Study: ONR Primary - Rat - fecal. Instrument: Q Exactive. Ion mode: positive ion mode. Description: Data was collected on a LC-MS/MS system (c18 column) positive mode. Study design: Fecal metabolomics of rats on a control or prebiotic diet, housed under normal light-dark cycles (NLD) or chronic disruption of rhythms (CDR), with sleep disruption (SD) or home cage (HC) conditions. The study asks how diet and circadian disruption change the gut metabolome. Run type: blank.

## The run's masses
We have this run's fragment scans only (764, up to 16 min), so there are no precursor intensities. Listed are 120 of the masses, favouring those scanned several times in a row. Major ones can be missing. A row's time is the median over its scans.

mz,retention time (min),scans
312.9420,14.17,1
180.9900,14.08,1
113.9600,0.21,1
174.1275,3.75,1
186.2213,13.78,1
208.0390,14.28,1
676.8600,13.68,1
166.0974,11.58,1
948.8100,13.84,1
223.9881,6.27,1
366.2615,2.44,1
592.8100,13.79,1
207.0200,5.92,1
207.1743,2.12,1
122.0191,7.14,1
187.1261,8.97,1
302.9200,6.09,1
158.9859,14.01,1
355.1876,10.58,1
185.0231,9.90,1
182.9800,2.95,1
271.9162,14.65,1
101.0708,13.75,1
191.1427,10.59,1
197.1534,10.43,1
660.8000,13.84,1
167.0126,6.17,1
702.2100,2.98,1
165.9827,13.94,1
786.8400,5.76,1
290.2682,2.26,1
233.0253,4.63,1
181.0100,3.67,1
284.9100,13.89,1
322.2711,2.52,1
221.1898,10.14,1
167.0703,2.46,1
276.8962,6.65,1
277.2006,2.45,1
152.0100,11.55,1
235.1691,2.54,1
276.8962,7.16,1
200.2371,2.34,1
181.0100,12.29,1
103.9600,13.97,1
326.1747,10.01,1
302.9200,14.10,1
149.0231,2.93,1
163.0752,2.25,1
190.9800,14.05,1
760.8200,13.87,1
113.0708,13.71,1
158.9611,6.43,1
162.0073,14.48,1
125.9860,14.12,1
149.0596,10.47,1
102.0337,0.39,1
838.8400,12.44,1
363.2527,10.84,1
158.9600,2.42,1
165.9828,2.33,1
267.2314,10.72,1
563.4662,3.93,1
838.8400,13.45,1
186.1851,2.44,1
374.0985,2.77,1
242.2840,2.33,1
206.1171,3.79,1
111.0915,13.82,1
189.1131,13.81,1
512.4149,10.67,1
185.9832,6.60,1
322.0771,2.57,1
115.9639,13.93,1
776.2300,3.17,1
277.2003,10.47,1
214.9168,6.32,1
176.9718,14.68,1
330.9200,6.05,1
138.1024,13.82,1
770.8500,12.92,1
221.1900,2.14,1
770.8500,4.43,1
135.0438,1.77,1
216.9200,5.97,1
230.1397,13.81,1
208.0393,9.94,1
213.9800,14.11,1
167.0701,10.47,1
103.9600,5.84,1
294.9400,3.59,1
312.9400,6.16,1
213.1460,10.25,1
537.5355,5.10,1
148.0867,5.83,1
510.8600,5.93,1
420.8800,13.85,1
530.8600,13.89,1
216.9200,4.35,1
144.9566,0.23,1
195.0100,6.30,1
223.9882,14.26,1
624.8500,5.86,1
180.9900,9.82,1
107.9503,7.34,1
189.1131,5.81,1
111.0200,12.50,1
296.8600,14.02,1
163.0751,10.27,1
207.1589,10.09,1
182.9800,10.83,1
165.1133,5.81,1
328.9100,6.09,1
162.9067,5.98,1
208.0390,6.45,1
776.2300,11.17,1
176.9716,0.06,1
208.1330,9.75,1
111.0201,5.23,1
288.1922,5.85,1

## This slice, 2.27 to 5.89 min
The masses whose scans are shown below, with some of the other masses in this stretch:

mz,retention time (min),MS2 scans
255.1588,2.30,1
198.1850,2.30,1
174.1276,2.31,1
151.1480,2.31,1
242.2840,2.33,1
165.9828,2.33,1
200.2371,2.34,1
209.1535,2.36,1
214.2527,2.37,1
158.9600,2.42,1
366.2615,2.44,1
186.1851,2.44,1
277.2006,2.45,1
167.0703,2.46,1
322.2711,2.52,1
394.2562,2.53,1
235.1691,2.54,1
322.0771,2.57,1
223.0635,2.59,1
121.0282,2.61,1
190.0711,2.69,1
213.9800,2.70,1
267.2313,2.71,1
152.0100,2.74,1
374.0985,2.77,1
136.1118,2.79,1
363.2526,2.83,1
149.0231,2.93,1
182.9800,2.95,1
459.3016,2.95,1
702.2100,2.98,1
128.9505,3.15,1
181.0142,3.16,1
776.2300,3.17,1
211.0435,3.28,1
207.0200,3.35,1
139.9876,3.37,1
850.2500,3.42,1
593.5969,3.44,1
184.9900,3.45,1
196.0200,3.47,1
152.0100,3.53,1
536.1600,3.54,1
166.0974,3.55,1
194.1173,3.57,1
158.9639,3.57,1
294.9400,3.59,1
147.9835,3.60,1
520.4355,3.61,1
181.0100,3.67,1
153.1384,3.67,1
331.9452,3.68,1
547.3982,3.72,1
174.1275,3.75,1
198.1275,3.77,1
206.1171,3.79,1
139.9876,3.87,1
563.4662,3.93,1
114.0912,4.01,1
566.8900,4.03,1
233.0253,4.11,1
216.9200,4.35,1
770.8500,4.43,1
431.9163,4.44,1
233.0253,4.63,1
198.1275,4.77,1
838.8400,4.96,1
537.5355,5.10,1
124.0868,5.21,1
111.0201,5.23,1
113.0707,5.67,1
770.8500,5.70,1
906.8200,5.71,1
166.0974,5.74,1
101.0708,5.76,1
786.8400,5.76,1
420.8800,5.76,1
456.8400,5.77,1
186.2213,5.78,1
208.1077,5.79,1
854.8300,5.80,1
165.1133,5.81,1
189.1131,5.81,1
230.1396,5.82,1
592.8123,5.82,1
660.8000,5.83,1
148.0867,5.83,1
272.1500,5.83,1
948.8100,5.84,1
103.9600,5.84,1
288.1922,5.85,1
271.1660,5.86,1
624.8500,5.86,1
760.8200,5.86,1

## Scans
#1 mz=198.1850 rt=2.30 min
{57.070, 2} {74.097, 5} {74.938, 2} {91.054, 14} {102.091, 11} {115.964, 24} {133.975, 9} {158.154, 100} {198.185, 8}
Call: Ion formula probably C12H24NO+.
Peak assignments: 198.185 precursor; 158.154 C9H20NO+; 102.091 C5H12NO+; 91.054 C7H7+; 74.097 C4H12N+

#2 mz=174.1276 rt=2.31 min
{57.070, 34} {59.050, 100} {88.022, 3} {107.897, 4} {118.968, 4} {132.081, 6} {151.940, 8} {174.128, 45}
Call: Ion formula probably C12H16N+. Much of the strong signal is not assigned to this ion.

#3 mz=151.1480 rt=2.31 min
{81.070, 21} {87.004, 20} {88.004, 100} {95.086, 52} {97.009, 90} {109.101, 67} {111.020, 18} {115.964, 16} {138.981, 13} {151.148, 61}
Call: Ion formula probably C11H19+. A better scan would help confirm this.

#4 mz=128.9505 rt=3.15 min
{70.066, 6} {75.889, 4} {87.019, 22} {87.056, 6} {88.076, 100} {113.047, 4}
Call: Not annotated.

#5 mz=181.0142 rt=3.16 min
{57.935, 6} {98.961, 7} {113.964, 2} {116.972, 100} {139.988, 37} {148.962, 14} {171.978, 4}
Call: Reads as inorganic or metal-containing ion.

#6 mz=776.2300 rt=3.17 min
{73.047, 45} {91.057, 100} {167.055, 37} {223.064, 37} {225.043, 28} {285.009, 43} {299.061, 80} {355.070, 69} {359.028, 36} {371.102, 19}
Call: Reads as siloxane background ion.

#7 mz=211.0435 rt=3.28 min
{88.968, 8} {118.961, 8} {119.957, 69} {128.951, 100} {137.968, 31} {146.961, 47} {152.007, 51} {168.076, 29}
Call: Reads as inorganic or metal-containing ion.

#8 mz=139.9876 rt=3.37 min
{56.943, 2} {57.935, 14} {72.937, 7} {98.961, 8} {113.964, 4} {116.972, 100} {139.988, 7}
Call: Reads as inorganic or metal-containing ion.

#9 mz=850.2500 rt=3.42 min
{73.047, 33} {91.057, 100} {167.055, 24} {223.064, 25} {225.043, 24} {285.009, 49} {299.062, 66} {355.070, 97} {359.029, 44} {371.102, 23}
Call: Reads as siloxane background ion.

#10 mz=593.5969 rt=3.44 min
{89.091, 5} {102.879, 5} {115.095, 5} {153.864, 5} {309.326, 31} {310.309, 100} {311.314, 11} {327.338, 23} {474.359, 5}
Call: [M+H]+ of C38H76N2O2; a weak lead is CCCCCCCCCCCCCCCCCC(=O)NCCNC(=O)CCCCCCCCCCCCCCCCC or something close to it. Class: Fatty Acyls.
Peak assignments: 327.338 C20H43N2O+; 310.309 C20H40NO+; 309.326 C20H41N2+
Ranked candidates for C38H76N2O2 [M+H]+: CCCCCCCCCCCCCCCCCC(=O)NCCNC(=O)CCCCCCCCCCCCCCCCC, p=44%; something else, p=56%

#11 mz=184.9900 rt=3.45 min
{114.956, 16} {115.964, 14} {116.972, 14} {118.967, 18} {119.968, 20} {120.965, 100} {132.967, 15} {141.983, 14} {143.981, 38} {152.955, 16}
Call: Reads as inorganic or metal-containing ion.

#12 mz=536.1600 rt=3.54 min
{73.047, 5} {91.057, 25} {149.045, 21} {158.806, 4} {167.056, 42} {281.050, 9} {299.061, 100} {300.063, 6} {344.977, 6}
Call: Reads as siloxane background ion.

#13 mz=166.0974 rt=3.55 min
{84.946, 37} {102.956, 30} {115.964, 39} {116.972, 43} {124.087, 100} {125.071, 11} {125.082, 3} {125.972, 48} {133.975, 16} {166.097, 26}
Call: Ion formula probably C8H12N3O+. The call may need more than this one scan. Much of the strong signal is not assigned to this ion.

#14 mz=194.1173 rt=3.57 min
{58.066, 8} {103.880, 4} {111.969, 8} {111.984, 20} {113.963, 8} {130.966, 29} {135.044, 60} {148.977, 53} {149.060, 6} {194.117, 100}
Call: Ion C11H16NO2+, likely [M]+ of C11H16NO2; structure open.

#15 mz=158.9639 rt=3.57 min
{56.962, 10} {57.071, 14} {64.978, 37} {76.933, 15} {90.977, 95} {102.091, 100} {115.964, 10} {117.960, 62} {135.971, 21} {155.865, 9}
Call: Reads as salt cluster ion. A better scan would help confirm this.

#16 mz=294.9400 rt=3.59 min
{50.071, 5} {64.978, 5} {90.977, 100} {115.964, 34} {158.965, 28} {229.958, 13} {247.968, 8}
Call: Reads as salt cluster ion.

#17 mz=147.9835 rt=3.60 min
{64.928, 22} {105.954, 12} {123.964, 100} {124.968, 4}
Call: Reads as inorganic or metal-containing ion.

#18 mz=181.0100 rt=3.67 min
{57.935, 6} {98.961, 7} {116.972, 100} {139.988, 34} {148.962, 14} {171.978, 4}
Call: Reads as inorganic or metal-containing ion.

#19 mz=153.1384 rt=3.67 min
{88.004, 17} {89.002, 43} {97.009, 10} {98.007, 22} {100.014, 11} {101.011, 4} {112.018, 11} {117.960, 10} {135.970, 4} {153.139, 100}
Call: The ion is C9H17N2+. Another ion of the same compound would help confirm this. Much of the strong signal is not assigned to this ion.

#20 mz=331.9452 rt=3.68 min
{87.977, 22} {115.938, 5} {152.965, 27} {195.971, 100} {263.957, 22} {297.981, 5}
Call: Reads as inorganic or metal-containing ion.

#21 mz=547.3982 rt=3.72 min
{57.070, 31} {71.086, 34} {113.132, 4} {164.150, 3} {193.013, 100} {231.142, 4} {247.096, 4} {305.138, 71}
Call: Ion C33H55O6+, likely [M+H]+ of C33H54O6; structure open. Class: Benzene and substituted derivatives.
Peak assignments: 305.138 C17H21O5+; 193.013 C9H5O5+; 113.132 C8H17+; 71.086 C5H11+; 57.070 C4H9+

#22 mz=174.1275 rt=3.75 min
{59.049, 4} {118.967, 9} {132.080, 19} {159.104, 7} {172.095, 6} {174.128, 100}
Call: Ion C12H16N+, likely [M+H]+ of C12H15N; structure open.
Peak assignments: 174.128 precursor; 159.104 C11H13N+•; 132.080 C9H10N+
Ranked candidates for C12H15N [M+H]+: 2,2,4-Trimethyl-1,2-dihydroquinoline, CC1=CC(C)(C)Nc2ccccc21, p=26%; something else, p=74%

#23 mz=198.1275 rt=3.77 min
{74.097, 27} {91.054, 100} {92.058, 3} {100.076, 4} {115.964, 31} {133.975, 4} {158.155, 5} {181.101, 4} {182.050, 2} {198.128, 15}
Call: The ion is C14H16N+. Class: Benzene and substituted derivatives.
Peak assignments: 198.128 precursor; 181.101 C14H13+; 91.054 C7H7+

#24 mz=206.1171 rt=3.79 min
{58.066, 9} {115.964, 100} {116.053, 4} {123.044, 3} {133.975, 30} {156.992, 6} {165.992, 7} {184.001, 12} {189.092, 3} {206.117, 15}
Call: Ion formula probably C12H16NO2+. The call may need more than this one scan. Much of the strong signal is not assigned to this ion.

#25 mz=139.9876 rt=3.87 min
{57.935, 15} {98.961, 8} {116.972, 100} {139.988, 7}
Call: Reads as inorganic or metal-containing ion.

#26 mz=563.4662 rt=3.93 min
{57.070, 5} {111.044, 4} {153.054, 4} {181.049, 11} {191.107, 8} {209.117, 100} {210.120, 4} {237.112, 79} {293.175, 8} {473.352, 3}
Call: The ion is C35H63O5+.
Peak assignments: 293.175 C17H25O4+; 237.112 C13H17O4+; 209.117 C12H17O3+; 191.107 C12H15O2+; 181.049 C9H9O4+; 153.054 C8H9O3+; 57.070 C4H9+

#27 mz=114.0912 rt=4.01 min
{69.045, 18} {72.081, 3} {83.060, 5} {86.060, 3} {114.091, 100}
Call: Ion C6H12NO+, likely [M+H]+ of C6H11NO; structure open.

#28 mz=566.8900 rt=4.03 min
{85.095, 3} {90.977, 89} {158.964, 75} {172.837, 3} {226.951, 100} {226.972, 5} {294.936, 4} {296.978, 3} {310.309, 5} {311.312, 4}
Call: Reads as salt cluster ion.

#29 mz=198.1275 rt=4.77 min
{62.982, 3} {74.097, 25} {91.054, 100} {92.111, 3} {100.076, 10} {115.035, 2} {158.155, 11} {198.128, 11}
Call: The ion is C14H16N+. Class: Benzene and substituted derivatives.
Peak assignments: 198.128 precursor; 91.054 C7H7+

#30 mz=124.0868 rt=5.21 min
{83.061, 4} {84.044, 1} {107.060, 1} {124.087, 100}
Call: The ion is C6H10N3+.
Peak assignments: 124.087 precursor; 107.060 C6H7N2+; 83.061 C4H7N2+

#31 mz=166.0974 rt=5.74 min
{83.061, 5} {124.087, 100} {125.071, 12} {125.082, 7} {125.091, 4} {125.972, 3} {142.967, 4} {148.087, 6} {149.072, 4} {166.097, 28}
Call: The ion is C8H12N3O+.
Peak assignments: 166.097 precursor; 149.072 C8H9N2O+; 148.087 C8H10N3+; 125.071 C6H9N2O+; 124.087 C6H10N3+; 83.061 C4H7N2+

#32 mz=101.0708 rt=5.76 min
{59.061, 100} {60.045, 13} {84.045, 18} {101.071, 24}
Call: Ion C4H9N2O+, likely [M+H]+ of C4H8N2O; structure open. Class: Carboxylic acids and derivatives.
Peak assignments: 101.071 precursor; 84.045 C4H6NO+; 60.045 C2H6NO+; 59.061 C2H7N2+
Ranked candidates for C4H8N2O [M+H]+: N-(1-aminoethylidene)acetamide, CC(=O)N=C(C)N, p=10%; N-(methyliminomethyl)acetamide, CN=CNC(C)=O, p=5%; something else, p=85%

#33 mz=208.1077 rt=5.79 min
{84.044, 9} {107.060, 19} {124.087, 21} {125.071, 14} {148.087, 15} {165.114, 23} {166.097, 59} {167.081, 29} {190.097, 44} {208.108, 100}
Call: The ion is C10H14N3O2+.
Peak assignments: 208.108 precursor; 190.097 C10H12N3O+; 167.081 C8H11N2O2+; 166.097 C8H12N3O+; 148.087 C8H10N3+; 125.071 C6H9N2O+; 124.087 C6H10N3+; 107.060 C6H7N2+; 84.044 C4H6NO+

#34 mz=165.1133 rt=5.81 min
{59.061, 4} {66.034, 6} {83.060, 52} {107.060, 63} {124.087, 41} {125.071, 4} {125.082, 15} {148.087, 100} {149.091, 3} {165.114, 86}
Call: The ion is C8H13N4+.
Peak assignments: 165.114 precursor; 148.087 C8H10N3+; 125.082 C5H9N4+; 124.087 C6H10N3+; 107.060 C6H7N2+; 83.060 C4H7N2+; 66.034 C4H4N+

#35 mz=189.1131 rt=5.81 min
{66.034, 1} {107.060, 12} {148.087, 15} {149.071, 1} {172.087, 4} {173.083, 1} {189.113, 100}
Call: The ion is C10H13N4+. Possibly formed in the source.
Peak assignments: 189.113 precursor; 173.083 C9H9N4+; 172.087 C10H10N3+; 148.087 C8H10N3+; 107.060 C6H7N2+; 66.034 C4H4N+

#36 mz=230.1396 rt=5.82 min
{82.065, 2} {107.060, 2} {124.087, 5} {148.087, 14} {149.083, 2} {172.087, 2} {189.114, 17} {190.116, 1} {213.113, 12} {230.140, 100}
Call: The ion is C12H16N5+. Class: Diazines.
Peak assignments: 230.140 precursor; 213.113 C12H13N4+; 189.114 C10H13N4+; 172.087 C10H10N3+; 149.083 C7H9N4+; 148.087 C8H10N3+; 124.087 C6H10N3+; 107.060 C6H7N2+; 82.065 C5H8N+

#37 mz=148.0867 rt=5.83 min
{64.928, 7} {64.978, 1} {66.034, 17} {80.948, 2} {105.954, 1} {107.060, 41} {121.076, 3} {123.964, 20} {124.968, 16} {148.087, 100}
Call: The ion is C8H10N3+.
Peak assignments: 148.087 precursor; 121.076 C7H9N2+; 107.060 C6H7N2+; 66.034 C4H4N+

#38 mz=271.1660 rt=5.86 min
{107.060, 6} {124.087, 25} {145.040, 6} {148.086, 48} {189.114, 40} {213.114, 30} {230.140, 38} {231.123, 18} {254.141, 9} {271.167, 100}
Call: The ion is C14H19N6+. Another ion of the same compound would help confirm this.
Peak assignments: 271.167 precursor; 254.141 C14H16N5+; 230.140 C12H16N5+; 213.114 C12H13N4+; 189.114 C10H13N4+; 148.086 C8H10N3+; 124.087 C6H10N3+; 107.060 C6H7N2+

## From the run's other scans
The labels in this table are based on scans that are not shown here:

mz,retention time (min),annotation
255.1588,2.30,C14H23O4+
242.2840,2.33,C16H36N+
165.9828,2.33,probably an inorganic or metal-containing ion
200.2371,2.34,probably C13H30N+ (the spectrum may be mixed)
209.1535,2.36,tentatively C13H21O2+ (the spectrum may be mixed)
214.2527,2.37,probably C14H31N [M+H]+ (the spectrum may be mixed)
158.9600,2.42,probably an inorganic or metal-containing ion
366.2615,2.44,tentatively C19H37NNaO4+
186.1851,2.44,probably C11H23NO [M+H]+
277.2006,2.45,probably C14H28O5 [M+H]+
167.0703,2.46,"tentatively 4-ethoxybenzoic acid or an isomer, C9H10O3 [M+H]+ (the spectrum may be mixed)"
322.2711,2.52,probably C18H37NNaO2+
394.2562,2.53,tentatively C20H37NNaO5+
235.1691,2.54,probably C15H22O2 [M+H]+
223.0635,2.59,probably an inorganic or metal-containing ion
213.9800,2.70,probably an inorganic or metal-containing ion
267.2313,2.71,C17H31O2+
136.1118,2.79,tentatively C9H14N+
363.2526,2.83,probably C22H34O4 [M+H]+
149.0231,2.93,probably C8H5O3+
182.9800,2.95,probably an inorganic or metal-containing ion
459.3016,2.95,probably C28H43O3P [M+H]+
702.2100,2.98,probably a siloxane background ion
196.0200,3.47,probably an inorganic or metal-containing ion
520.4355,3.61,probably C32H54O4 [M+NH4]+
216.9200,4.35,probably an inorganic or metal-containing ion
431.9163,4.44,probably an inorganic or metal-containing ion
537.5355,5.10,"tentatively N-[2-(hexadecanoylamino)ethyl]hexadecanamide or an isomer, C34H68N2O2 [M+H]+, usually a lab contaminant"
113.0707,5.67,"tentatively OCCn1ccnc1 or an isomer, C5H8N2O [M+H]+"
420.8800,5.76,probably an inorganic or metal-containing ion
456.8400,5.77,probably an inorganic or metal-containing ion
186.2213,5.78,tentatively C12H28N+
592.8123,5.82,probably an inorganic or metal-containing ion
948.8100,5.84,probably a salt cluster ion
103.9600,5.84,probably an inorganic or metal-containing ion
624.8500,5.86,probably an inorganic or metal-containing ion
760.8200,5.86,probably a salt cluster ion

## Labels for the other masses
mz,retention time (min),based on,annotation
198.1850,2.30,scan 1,tentatively C12H24NO+
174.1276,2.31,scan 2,tentatively C12H16N+ (the spectrum may be mixed)
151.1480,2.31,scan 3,tentatively C11H19+
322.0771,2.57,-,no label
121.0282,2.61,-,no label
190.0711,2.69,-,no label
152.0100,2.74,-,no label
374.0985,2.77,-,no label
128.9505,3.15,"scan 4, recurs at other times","no label (perhaps background, or a peak's tail)"
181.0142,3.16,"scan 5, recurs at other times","probably an inorganic or metal-containing ion (perhaps background, or a peak's tail)"
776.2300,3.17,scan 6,probably a siloxane background ion
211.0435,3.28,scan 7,probably an inorganic or metal-containing ion
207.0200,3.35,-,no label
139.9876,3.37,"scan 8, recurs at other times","probably an inorganic or metal-containing ion (perhaps background, or a peak's tail)"
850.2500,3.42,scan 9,probably a siloxane background ion
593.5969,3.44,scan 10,"tentatively CCCCCCCCCCCCCCCCCC(=O)NCCNC(=O)CCCCCCCCCCCCCCCCC or an isomer, C38H76N2O2 [M+H]+, usually a lab contaminant"
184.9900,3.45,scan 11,probably an inorganic or metal-containing ion
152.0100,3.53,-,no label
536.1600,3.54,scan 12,probably a siloxane background ion
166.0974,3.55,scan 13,tentatively C8H12N3O+ (the spectrum may be mixed)
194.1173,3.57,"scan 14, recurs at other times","probably C11H16NO2 [M]+ (perhaps background, or a peak's tail)"
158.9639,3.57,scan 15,probably a salt cluster ion
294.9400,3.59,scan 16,probably a salt cluster ion
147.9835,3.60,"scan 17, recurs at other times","probably an inorganic or metal-containing ion (perhaps background, or a peak's tail)"
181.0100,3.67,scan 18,probably an inorganic or metal-containing ion
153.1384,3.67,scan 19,probably C9H17N2+ (the spectrum may be mixed)
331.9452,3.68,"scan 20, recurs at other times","probably an inorganic or metal-containing ion (perhaps background, or a peak's tail)"
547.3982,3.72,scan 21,probably C33H54O6 [M+H]+
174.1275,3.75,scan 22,probably C12H15N [M+H]+
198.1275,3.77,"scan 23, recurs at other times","C14H16N+ (perhaps background, or a peak's tail)"
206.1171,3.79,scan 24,tentatively C12H16NO2+ (the spectrum may be mixed)
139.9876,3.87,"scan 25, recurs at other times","probably an inorganic or metal-containing ion (perhaps background, or a peak's tail)"
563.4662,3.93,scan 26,C35H63O5+
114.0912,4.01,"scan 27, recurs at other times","probably C6H11NO [M+H]+ (perhaps background, or a peak's tail)"
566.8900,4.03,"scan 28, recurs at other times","probably a salt cluster ion (perhaps background, or a peak's tail)"
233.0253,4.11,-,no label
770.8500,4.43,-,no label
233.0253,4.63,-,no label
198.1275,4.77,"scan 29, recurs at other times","C14H16N+ (perhaps background, or a peak's tail)"
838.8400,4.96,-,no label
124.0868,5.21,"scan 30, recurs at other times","C6H10N3+ (perhaps background, or a peak's tail)"
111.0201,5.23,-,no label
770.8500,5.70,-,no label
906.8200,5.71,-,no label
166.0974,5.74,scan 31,C8H12N3O+
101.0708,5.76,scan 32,probably C4H8N2O [M+H]+
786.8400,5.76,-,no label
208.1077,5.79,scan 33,C10H14N3O2+
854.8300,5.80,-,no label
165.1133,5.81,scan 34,C8H13N4+
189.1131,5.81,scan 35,C10H13N4+
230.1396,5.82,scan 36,C12H16N5+
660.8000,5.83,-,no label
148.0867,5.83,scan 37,C8H10N3+
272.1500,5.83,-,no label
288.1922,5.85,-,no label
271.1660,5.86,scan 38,probably C14H19N6+